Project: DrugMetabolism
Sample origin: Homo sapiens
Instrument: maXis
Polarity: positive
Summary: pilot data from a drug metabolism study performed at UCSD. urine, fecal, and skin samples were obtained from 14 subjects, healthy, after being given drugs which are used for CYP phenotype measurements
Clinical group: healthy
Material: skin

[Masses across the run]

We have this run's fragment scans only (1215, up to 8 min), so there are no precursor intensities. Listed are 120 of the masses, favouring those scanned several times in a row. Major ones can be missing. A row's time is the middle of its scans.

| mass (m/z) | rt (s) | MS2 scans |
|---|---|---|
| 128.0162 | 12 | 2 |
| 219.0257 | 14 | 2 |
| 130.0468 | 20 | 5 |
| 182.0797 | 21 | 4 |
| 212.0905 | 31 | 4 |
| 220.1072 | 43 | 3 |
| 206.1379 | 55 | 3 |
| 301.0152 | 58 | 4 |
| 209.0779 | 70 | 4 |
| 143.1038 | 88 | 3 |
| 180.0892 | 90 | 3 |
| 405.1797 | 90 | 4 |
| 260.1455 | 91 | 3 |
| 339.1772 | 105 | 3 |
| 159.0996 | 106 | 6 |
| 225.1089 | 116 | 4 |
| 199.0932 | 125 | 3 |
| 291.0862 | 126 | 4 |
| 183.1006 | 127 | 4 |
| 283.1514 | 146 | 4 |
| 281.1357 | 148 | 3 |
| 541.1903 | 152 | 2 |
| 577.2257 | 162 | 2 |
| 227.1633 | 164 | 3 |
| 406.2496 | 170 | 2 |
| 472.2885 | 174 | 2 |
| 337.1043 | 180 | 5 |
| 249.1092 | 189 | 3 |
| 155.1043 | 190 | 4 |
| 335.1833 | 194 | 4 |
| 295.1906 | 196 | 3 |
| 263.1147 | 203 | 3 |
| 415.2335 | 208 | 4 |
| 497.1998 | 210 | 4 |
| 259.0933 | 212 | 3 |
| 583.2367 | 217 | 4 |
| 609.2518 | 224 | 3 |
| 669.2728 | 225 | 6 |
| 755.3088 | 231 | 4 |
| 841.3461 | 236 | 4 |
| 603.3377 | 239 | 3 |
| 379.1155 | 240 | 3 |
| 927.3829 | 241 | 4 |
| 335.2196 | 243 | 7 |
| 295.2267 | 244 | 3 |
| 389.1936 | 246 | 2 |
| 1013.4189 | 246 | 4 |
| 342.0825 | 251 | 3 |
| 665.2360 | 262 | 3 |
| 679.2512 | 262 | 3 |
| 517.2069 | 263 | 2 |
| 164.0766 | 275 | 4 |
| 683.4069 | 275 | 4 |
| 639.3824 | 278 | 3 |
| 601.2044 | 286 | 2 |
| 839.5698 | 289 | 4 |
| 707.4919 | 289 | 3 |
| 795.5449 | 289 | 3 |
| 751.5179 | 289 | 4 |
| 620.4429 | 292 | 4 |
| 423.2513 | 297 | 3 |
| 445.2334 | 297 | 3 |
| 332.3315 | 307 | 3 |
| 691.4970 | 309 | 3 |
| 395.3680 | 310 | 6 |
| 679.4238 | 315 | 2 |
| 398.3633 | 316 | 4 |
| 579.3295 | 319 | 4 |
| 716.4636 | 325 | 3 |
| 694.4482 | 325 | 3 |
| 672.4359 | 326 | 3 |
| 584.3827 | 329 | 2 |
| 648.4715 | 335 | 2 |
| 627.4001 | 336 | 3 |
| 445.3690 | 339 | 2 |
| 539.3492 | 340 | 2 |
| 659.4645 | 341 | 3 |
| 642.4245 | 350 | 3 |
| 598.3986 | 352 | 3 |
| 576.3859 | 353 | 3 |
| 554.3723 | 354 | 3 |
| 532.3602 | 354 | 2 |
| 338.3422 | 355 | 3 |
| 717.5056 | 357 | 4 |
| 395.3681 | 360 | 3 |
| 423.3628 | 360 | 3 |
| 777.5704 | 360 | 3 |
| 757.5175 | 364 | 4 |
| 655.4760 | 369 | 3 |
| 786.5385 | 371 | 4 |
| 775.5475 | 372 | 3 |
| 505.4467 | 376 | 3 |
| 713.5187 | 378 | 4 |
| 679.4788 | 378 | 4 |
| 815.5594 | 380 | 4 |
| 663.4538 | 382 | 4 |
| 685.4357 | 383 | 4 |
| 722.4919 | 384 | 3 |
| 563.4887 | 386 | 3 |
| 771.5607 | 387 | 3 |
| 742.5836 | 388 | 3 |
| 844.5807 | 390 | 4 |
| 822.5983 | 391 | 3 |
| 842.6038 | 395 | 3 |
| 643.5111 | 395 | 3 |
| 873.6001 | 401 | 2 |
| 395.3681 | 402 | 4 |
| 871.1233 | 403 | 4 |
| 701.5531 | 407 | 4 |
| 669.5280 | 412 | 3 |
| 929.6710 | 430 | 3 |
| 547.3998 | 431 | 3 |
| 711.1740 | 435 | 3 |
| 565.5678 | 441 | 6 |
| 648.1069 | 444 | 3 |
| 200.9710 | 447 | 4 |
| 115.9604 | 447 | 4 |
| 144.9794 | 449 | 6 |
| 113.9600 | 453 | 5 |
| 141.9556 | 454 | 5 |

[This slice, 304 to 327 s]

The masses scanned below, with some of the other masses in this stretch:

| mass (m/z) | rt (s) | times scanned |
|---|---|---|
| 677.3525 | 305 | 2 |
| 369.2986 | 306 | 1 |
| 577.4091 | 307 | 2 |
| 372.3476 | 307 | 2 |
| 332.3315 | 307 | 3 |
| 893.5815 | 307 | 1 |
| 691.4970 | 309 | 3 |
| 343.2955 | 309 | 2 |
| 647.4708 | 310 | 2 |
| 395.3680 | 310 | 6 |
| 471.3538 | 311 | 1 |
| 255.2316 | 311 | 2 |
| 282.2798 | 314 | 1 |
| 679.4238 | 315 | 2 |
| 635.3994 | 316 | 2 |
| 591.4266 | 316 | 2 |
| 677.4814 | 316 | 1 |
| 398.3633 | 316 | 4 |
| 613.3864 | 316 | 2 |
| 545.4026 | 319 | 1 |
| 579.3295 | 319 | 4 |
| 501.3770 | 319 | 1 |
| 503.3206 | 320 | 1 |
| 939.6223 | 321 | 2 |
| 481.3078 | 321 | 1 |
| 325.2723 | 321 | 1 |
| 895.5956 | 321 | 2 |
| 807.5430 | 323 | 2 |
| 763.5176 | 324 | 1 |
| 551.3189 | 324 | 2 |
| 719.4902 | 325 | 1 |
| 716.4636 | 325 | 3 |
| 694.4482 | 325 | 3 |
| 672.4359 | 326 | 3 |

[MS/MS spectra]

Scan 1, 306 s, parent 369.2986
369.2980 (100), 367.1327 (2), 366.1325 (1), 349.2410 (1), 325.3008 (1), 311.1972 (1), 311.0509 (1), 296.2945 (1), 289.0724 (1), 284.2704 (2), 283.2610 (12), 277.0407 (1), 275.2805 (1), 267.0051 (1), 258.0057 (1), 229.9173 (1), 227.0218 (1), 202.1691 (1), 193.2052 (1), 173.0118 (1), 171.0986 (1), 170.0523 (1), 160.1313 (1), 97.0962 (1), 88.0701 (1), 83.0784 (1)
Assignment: Tentative composition C22H41O4+. Confidence 0.59.
Assigned peaks: 369.2980: precursor | 283.2610: C18H35O2+ (C4H6O2 lost)

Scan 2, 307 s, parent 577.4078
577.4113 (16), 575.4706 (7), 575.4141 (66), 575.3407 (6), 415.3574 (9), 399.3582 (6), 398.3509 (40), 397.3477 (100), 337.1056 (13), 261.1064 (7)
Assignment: Tentative composition C34H57O7+. A better scan would help confirm this. Confidence 0.78.
Possible structures for C34H56O7 [M+H]+ (probability): CC1CCC2(CC3CC4C5CCC6CC(OC7OC(CO)C(O)C(O)C7O)CCC6(C)C5CCC4(C)C3C2C)OC1 (0.16) | CC(C)C(C)CCC(C)C1CCC2C3CC=C4CC(OC5OC(CO)C(O)C(O)C5O)CCC4(C)C3C(=O)CC12C (0.10) | not listed (0.74)
Assigned peaks: 577.4113: precursor | 415.3574: C28H47O2+ | 399.3582: C28H47O+ | 397.3477: C28H45O+

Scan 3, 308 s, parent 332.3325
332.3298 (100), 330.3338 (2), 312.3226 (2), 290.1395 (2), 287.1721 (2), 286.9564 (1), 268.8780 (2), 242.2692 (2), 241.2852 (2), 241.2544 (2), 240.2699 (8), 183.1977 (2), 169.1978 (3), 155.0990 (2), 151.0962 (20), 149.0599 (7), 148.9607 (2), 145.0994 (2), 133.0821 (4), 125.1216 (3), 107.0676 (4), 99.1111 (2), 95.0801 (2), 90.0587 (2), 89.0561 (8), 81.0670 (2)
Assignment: The ion is C23H42N+. A better scan would help confirm this.

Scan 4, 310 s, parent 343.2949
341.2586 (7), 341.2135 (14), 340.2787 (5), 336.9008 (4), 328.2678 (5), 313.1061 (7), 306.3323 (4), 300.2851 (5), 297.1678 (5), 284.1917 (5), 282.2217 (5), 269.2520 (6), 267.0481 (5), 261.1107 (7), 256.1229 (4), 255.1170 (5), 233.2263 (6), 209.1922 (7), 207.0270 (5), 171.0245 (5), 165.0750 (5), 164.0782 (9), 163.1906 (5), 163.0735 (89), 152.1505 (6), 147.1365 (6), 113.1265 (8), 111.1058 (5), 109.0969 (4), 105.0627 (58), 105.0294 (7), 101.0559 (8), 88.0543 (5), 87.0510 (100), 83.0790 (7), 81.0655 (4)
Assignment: Tentative composition C19H39N2O3+. Much of the strong signal is not assigned to this ion.

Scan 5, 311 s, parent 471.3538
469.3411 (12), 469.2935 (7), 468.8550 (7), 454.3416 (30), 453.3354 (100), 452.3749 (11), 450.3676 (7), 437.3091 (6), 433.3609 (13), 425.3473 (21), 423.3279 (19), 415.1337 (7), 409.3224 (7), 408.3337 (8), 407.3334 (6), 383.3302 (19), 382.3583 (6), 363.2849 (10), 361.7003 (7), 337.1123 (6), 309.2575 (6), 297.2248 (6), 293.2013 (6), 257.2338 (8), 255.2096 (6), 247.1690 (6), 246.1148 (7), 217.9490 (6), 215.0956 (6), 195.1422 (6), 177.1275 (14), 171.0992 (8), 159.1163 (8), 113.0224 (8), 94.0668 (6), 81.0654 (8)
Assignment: Neutral losses: CH2O2 to 425.3473. Low-mass fragments fit 159.1163 C12H15+.

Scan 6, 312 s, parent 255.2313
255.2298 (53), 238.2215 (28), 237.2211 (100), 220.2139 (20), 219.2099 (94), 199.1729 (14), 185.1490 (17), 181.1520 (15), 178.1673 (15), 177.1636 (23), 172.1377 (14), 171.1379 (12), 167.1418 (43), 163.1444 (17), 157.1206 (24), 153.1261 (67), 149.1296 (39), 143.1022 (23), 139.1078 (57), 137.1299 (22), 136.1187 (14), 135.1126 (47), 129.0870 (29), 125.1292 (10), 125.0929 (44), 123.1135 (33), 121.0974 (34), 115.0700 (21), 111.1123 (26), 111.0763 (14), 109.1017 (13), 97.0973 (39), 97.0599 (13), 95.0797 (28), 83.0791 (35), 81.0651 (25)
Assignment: The ion is C16H31O2+. Much of the strong signal is not assigned to this ion.

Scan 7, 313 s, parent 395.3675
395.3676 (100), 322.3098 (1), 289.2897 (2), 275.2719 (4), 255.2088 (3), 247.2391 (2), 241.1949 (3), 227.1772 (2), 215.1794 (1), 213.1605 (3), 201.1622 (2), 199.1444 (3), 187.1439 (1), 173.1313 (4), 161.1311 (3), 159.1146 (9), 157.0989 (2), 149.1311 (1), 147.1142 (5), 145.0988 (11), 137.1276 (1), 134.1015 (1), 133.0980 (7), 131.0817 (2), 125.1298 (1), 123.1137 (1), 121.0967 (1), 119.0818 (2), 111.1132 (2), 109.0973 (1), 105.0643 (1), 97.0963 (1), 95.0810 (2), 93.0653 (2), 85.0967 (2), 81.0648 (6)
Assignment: Tentative composition C29H47+. Confidence 0.88. Class: Steroids and steroid derivatives.
Possible structures (probability): Ikshusterol, CCC(CCC(C)C1CCC2C3C(O)C=C4CC(O)CCC4(C)C3CCC12C)C(C)C as [M+H-2H2O]+ (0.19) | Stigmast-4-ene-3,6-diol, CCC(CCC(C)C1CCC2C3CC(O)C4=CC(O)CCC4(C)C3CCC12C)C(C)C as [M+H-2H2O]+ (0.04) | CCC(CCC(C)C1CCC2C3C=CC4=CC=CCC4(C)C3CCC12C)C(C)C as [M+H]+ (0.04) | not listed (0.73)
Assigned peaks: 395.3676: precursor | 289.2897: C21H37+ | 275.2719: C20H35+ | 255.2088: C19H27+ | 247.2391: C18H31+ | 241.1949: C18H25+ | 227.1772: C17H23+ | 215.1794: C16H23+ | 201.1622: C15H21+ | 173.1313: C13H17+ | 161.1311: C12H17+ | 159.1146: C12H15+ | 157.0989: C12H13+ | 149.1311: C11H17+ | 145.0988: C11H13+

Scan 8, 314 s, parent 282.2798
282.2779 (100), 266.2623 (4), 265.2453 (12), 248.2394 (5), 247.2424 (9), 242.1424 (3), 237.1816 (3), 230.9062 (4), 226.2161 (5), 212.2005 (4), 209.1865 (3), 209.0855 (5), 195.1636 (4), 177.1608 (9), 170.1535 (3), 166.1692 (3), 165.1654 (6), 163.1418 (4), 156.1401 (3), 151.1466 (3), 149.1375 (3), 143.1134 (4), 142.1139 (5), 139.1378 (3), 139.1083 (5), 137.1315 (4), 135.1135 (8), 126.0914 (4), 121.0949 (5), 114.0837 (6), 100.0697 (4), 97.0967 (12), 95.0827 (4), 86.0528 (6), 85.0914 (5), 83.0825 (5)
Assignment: Tentative composition C18H36NO+.

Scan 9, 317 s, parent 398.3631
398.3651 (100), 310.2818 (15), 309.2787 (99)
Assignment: Tentative composition C24H48NO3+. A better scan would help confirm this. Confidence 0.73.
Assigned peaks: 398.3651: precursor | 309.2787: C20H37O2+ (C4H11NO lost)

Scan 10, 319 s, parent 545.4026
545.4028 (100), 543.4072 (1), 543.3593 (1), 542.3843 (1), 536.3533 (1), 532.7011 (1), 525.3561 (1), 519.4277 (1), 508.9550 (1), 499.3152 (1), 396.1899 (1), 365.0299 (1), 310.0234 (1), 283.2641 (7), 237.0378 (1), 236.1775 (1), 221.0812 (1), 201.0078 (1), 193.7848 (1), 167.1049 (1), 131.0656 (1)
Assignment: Tentative composition C28H58NaO8+. Another ion of the same compound would help confirm this. Confidence 0.79.
Assigned peaks: 545.4028: precursor | 283.2641: C18H35O2+

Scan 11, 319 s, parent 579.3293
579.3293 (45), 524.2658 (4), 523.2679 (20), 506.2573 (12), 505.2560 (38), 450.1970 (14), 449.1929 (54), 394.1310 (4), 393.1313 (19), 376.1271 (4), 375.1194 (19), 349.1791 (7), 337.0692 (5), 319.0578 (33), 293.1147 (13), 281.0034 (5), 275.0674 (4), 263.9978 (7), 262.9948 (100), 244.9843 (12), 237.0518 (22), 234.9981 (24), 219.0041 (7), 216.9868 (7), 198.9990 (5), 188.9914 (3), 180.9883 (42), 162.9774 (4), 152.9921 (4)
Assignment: Tentative composition C28H52O10P+. Confidence 0.67.
Assigned peaks: 579.3293: precursor | 523.2679: C24H44O10P+ (C4H8 lost) | 505.2560: C24H42O9P+ (C4H10O lost) | 449.1929: C20H34O9P+ | 393.1313: C16H26O9P+ | 349.1791: C16H30O6P+ | 337.0692: C12H18O9P+ | 281.0034: C8H10O9P+ | 244.9843: C8H6O7P+ | 234.9981: C7H8O7P+ | 219.0041: C7H8O6P+ | 216.9868: C7H6O6P+ | 198.9990: C4H8O7P+ | 180.9883: C4H6O6P+

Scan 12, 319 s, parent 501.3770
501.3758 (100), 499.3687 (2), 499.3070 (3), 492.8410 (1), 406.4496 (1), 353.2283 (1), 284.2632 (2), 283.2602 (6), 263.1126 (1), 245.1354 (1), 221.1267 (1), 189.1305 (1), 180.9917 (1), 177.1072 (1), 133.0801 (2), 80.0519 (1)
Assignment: Tentative composition C26H54NaO7+. Another ion of the same compound would help confirm this.

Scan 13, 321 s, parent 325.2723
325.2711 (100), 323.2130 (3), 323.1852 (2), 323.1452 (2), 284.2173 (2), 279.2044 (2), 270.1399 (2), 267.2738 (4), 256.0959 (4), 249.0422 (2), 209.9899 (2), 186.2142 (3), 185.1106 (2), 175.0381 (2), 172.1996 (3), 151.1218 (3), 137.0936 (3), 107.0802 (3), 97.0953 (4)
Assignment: Tentative composition C20H37O3+. A better scan would help confirm this.

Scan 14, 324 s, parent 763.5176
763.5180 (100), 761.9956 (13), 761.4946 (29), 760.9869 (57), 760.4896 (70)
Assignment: Tentative composition C42H77NaO8P+. Another ion of the same compound would help confirm this. Much of the strong signal is not assigned to this ion.

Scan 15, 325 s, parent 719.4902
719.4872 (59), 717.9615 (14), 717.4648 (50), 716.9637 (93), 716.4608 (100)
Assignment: Tentative composition C36H72NaO12+. Much of the strong signal is not assigned to this ion.

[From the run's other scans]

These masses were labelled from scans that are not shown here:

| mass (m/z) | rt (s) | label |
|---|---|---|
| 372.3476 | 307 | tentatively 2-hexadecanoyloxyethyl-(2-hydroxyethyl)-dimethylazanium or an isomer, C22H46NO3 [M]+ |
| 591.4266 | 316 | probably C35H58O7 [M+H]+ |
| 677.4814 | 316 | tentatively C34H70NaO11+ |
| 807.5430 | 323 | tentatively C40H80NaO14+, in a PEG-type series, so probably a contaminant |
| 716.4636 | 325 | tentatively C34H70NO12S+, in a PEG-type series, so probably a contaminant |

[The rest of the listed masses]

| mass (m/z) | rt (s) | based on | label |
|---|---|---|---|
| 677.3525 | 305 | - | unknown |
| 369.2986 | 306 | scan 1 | tentatively C22H41O4+ |
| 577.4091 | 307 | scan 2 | tentatively C34H57O7+ |
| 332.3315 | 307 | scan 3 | probably C23H42N+ |
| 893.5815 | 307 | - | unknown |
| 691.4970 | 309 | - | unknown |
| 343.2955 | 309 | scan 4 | tentatively C19H39N2O3+ (the spectrum may be mixed) |
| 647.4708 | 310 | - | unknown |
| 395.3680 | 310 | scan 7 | tentatively C29H47+ |
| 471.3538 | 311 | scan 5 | unknown |
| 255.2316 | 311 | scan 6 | probably C16H31O2+ (the spectrum may be mixed) |
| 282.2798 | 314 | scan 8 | tentatively C18H36NO+ |
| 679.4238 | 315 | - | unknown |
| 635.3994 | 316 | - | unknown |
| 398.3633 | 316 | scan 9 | tentatively C24H48NO3+ |
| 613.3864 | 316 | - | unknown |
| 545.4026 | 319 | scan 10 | tentatively C28H58NaO8+ |
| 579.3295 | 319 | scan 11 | tentatively C28H52O10P+ |
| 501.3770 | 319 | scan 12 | tentatively C26H54NaO7+ |
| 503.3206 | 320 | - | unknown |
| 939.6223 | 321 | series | likely an ethoxylated polymer, one of a series 44.026 Da apart in neutral mass |
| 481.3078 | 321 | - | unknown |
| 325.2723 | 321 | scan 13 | tentatively C20H37O3+ |
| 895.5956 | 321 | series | likely an ethoxylated polymer, one of a series 44.026 Da apart in neutral mass |
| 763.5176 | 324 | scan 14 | tentatively C42H77NaO8P+ (the spectrum may be mixed), in a PEG-type series, so probably a contaminant |
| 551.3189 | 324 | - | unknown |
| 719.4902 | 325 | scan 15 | tentatively C36H72NaO12+ (the spectrum may be mixed), in a PEG-type series, so probably a contaminant |
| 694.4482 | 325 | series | likely an ethoxylated polymer, one of a series 44.026 Da apart in neutral mass |
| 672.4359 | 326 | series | likely an ethoxylated polymer, one of a series 44.026 Da apart in neutral mass |